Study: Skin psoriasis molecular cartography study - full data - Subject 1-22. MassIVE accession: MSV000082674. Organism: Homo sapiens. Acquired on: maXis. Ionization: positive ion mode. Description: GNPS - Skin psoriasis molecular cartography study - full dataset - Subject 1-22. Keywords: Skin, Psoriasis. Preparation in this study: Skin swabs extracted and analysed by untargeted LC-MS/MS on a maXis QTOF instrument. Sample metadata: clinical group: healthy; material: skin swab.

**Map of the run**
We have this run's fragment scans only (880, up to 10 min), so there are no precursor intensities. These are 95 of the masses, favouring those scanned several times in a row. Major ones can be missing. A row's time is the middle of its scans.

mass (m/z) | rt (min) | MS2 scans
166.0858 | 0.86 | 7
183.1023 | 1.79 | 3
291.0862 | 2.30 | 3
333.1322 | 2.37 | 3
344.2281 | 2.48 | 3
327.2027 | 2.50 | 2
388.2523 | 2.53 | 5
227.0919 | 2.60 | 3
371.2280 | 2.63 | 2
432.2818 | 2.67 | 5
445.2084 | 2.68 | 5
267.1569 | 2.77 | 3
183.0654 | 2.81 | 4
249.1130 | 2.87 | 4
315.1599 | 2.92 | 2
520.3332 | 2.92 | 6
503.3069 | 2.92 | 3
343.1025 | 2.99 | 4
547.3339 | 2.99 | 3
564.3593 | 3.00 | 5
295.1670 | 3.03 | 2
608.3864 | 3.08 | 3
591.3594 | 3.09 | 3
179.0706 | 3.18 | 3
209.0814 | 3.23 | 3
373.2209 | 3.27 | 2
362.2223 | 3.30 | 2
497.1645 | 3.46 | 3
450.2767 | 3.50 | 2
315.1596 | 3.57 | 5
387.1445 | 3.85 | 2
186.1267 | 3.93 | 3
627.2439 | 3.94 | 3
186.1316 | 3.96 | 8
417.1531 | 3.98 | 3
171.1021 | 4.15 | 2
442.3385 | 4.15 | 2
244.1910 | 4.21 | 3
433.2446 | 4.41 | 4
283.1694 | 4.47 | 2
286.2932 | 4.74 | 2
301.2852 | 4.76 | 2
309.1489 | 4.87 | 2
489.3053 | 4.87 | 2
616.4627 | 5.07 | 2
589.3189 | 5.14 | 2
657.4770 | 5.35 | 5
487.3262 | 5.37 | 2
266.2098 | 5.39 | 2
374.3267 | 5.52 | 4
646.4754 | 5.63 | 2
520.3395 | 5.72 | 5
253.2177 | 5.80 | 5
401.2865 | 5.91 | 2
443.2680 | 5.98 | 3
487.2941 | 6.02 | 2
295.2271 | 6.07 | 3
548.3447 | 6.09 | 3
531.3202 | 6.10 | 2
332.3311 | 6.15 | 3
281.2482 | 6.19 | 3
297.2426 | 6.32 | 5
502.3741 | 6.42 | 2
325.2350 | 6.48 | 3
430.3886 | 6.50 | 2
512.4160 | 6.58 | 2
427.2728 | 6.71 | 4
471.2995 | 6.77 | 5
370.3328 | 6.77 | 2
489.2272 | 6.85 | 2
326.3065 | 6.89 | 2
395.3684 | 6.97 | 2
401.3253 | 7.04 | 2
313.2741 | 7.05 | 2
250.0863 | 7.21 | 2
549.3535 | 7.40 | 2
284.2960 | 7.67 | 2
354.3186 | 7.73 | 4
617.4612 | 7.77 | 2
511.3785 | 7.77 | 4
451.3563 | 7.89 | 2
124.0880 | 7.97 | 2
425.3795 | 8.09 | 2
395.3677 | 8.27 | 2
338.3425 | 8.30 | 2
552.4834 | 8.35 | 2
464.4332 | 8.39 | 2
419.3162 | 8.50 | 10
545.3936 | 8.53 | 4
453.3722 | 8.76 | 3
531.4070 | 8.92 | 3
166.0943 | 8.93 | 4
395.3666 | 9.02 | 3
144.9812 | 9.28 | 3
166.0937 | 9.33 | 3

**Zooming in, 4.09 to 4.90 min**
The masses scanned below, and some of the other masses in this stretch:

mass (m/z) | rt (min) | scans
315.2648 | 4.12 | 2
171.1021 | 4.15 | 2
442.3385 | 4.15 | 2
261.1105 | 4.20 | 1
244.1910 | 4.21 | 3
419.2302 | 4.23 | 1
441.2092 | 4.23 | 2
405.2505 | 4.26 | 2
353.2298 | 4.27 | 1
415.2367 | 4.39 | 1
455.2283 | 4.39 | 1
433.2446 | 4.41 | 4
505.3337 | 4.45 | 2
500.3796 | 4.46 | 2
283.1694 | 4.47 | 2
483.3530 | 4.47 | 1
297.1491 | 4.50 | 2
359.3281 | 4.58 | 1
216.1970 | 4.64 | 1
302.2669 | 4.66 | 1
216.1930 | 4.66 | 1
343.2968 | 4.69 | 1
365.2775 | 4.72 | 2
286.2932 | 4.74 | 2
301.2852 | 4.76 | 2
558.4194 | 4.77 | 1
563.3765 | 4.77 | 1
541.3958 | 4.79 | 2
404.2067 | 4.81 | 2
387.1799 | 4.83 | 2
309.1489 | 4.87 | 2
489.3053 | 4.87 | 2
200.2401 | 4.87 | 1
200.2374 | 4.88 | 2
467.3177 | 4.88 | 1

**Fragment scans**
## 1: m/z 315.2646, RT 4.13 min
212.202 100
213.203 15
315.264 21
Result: [M+H]+ of C17H34N2O3; best candidate, uncertain: 2-[3-(decanoylamino)propyl-dimethylazaniumyl]acetate, CCCCCCCCCC(=O)NCCC[N+](C)(C)CC(=O)[O-].
Possible structures for C17H34N2O3 [M+H]+ (probability): 2-[3-(decanoylamino)propyl-dimethylazaniumyl]acetate, CCCCCCCCCC(=O)NCCC[N+](C)(C)CC(=O)[O-]: 0.53 | none of these: 0.47
Annotated peaks: 212.202 = C13H26NO+ (C4H9NO2 lost) | 315.264 = C17H35N2O3+ precursor

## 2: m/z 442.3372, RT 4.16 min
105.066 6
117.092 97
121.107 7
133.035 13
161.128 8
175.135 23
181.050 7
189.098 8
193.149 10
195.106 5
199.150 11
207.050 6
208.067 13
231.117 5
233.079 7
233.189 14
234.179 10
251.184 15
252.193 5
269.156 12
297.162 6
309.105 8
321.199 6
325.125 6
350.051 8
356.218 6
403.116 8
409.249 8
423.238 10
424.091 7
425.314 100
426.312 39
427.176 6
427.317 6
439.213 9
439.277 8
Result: Ion formula probably C21H48NO8+.
Annotated peaks: 117.092 = C6H13O2+ | 175.135 = C12H17N+• | 233.189 = C16H25O+ | 251.184 = C12H27O5+ (C9H21NO3 lost) | 425.314 = C21H45O8+ (NH3 lost)

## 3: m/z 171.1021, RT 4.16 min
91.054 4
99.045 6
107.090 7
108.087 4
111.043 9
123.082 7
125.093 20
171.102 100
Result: Ion formula probably C9H15O3+.

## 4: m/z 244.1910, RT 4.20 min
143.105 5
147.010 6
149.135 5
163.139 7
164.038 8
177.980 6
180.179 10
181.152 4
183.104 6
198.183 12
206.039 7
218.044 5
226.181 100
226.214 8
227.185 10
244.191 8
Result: The ion is C13H26NO3+. This scan alone may not settle the call.
Annotated peaks: 226.181 = C13H24NO2+ (H2O lost) | 244.191 = C13H26NO3+ precursor

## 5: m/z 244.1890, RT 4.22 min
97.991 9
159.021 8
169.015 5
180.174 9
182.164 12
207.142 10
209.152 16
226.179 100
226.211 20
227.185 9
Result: The ion is C13H26NO3+. This scan alone may not settle the call.
Annotated peaks: 180.174 = C12H22N+ (CH2O2 + H2O lost) | 226.179 = C13H24NO2+ (H2O lost)

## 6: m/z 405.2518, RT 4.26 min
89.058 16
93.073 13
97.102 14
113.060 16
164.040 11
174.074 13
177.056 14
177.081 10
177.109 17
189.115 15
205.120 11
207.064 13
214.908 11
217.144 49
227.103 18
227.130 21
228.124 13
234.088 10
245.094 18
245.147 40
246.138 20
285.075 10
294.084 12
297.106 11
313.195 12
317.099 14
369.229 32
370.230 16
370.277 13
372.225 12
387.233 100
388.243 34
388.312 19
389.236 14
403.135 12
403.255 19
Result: Ion formula probably C26H33N2O2+. This scan alone may not settle the call. Some main peaks are unassigned, so the spectrum may be mixed.

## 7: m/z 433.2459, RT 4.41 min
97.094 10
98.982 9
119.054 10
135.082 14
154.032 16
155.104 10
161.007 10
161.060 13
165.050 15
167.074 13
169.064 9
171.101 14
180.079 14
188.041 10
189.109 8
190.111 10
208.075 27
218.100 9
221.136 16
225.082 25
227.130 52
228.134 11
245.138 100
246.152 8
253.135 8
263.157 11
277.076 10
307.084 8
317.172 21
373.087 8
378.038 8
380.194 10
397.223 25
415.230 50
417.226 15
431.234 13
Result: Ion formula probably C21H37O9+. This scan alone may not settle the call.

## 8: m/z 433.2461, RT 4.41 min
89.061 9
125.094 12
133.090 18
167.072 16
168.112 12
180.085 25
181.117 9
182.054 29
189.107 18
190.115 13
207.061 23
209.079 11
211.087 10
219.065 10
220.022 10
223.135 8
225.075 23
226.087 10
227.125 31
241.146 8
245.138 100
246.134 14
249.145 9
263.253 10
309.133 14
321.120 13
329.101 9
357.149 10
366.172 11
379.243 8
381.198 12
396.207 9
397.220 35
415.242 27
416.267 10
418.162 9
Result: Ion formula probably C21H37O9+. This scan alone may not settle the call.

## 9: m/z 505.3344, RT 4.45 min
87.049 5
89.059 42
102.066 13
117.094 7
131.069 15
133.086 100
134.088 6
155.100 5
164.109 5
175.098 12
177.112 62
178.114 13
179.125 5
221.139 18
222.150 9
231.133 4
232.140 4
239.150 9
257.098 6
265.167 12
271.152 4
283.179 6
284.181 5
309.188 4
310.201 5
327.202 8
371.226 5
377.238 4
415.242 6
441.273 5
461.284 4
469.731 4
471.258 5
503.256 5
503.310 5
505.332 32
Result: Ion formula probably C24H50NaO9+. This ion alone may not settle the call.
Annotated peaks: 89.059 = C4H9O2+ | 133.086 = C6H13O3+ | 177.112 = C8H17O4+ | 221.139 = C10H21O5+ | 239.150 = C10H23O6+ | 271.152 = C12H24NaO5+ | 309.188 = C14H29O7+ (C10H21NaO2 lost) | 327.202 = C14H31O8+ (C10H19NaO lost) | 371.226 = C16H35O9+ (C8H15Na lost) | 505.332 = C24H50NaO9+ precursor

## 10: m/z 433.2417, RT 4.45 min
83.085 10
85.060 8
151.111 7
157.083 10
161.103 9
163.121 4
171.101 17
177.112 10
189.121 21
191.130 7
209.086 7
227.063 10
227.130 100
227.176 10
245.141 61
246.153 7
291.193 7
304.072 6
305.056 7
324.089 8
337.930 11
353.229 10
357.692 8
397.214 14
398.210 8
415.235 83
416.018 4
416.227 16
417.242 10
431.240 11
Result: Ion formula probably C21H37O9+.

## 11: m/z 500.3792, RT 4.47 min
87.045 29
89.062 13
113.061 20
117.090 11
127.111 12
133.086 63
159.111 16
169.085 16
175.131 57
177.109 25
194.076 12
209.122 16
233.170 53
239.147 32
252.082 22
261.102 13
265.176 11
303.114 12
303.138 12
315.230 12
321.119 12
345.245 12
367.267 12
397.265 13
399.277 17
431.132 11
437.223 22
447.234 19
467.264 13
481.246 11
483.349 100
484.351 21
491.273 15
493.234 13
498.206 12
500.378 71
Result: The ion is C24H54NO9+. This scan alone may not settle the call.

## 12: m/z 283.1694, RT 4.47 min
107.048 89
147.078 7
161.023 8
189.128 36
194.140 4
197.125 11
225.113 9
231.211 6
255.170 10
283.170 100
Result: The ion is C19H23O2+. This scan alone may not settle the call.
Annotated peaks: 107.048 = C7H7O+ (C12H16O lost) | 189.128 = C13H17O+ (C6H6O lost) | 283.170 = C19H23O2+ precursor

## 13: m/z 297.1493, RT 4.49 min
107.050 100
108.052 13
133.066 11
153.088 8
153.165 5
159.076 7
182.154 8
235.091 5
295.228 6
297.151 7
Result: Likely formula C19H20O3 ([M+H]+, ion C19H21O3+). This scan alone may not settle the call.
Possible structures for C19H20O3 [M+H]+ (probability): Platyphyllenone, O=C(C=CCCc1ccc(O)cc1)CCc1ccc(O)cc1: 0.29 | none of these: 0.71
Annotated peaks: 107.050 = C7H7O+ (C12H14O2 lost) | 297.151 = C19H21O3+ precursor

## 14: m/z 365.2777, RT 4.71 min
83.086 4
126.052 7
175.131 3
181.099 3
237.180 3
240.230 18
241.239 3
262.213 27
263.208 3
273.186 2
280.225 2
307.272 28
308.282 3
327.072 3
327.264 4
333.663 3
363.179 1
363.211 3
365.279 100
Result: [M+Na]+ of C19H38N2O3; probably Lauramidopropyl betaine, CCCCCCCCCCCC(=O)NCCC[N+](C)(C)CC(=O)[O-] or a near isomer. Likely class: Carboxylic acids and derivatives.
Annotated peaks: 83.086 = C6H11+ | 126.052 = C4H9NNaO2+ | 175.131 = C9H19O3+ (C10H19N2Na lost) | 237.180 = C13H26NaO2+ (C6H12N2O lost) | 262.213 = C15H29NNaO+ (C4H9NO2 lost) | 263.208 = C14H28N2NaO+ (C5H10O2 lost) | 365.279 = C19H38N2NaO3+ precursor

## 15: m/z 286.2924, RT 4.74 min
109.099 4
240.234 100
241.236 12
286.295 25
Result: Ion formula probably C17H37N2O+. What was isolated is the M+1 isotope of that ion.

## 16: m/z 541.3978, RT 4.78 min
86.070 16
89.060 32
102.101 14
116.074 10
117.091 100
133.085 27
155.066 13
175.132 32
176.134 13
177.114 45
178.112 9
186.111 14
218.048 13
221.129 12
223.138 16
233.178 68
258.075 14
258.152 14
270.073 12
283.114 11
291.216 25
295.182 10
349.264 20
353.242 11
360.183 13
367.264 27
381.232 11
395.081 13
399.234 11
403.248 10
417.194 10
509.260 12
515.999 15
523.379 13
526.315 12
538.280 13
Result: Ion formula probably C27H57O10+. This scan alone may not settle the call. Some main peaks are unassigned, so the spectrum may be mixed.

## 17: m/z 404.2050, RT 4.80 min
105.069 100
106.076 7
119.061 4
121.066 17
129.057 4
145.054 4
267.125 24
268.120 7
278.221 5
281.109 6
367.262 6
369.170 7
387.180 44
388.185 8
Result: The ion is C22H30NO6+.
Annotated peaks: 105.069 = C8H9+ | 267.125 = C17H17NO2+• | 268.120 = C13H18NO5+ (C9H12O lost) | 369.170 = C22H25O5+ (H2O + NH3 lost) | 387.180 = C22H27O6+ (NH3 lost)

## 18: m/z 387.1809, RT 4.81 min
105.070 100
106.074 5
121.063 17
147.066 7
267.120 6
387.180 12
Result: Likely formula C22H26O6 ([M+H]+, ion C22H27O6+). This scan alone may not settle the call.
Possible structures for C22H26O6 [M+H]+ (probability): Cc1ccc(C2OC3COC(c4ccc(C)cc4)OC3C(C(O)CO)O2)cc1: 0.42 | Cc1ccccc1C1OC2COC(c3ccccc3C)OC2C(C(O)CO)O1: 0.06 | Cc1ccc(C2OCC(C3OC(c4ccc(C)cc4)OC3C(O)CO)O2)cc1: 0.03 | Cc1ccc(C2OCC(C(O)C(O)C3COC(c4ccc(C)cc4)O3)O2)cc1: 0.03 | none of these: 0.46
Annotated peaks: 105.070 = C8H9+ | 147.066 = C6H11O4+ | 387.180 = C22H27O6+ precursor

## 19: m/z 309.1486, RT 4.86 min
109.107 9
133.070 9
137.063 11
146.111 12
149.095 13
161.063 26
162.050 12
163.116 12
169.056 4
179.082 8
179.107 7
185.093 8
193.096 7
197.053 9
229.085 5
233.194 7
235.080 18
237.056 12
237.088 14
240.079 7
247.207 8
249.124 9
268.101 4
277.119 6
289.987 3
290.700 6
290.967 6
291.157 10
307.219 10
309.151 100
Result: Ion formula probably C20H21O3+.

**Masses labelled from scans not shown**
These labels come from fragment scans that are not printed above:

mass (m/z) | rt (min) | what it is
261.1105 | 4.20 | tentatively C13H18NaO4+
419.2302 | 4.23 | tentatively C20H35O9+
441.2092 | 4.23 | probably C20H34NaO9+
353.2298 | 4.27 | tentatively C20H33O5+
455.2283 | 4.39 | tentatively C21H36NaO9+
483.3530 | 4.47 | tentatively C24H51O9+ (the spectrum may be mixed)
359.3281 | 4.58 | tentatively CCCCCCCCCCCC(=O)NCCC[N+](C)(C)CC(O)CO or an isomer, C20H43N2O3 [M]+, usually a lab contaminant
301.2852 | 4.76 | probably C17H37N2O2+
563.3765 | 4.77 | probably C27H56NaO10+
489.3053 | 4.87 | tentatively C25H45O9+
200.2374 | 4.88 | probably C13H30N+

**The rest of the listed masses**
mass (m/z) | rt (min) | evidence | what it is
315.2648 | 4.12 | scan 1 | tentatively 2-[3-(decanoylamino)propyl-dimethylazaniumyl]acetate, C17H34N2O3 [M+H]+, usually a lab contaminant
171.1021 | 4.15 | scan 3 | tentatively C9H15O3+
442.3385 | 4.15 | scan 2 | tentatively C21H48NO8+
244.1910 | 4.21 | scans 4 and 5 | probably C13H26NO3+
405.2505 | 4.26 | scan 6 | tentatively C26H33N2O2+ (the spectrum may be mixed)
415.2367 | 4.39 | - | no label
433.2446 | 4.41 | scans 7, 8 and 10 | tentatively C21H37O9+
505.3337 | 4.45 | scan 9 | tentatively C24H50NaO9+
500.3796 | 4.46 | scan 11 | probably C24H54NO9+
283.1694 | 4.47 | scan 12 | probably C19H23O2+
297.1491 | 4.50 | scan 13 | probably C19H20O3 [M+H]+
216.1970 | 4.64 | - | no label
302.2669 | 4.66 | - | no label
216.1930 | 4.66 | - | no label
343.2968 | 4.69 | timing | probably [M+H]+ of the molecule that gives 365.2775 (likely Lauramidopropyl betaine or an isomer), usually a lab contaminant
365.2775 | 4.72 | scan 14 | likely Lauramidopropyl betaine or an isomer, C19H38N2O3 [M+Na]+, usually a lab contaminant
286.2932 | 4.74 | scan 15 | perhaps an isotope peak of C17H37N2O+
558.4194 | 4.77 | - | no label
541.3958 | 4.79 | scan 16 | tentatively C27H57O10+ (the spectrum may be mixed)
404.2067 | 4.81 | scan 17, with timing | probably [M+NH4]+ of the molecule that gives 387.1799 (C22H26O6)
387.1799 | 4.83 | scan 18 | probably C22H26O6 [M+H]+
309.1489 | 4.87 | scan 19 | tentatively C20H21O3+
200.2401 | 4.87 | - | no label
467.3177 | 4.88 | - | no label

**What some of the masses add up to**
- At 4.72 min, 2 masses probably come from one molecule, likely Lauramidopropyl betaine or an isomer (C19H38N2O3), usually a lab contaminant: 365.2775 [M+Na]+ and 343.2968 [M+H]+.
- At 4.83 min, 2 masses probably come from one molecule, C22H26O6: 387.1799 [M+H]+ and 404.2067 [M+NH4]+.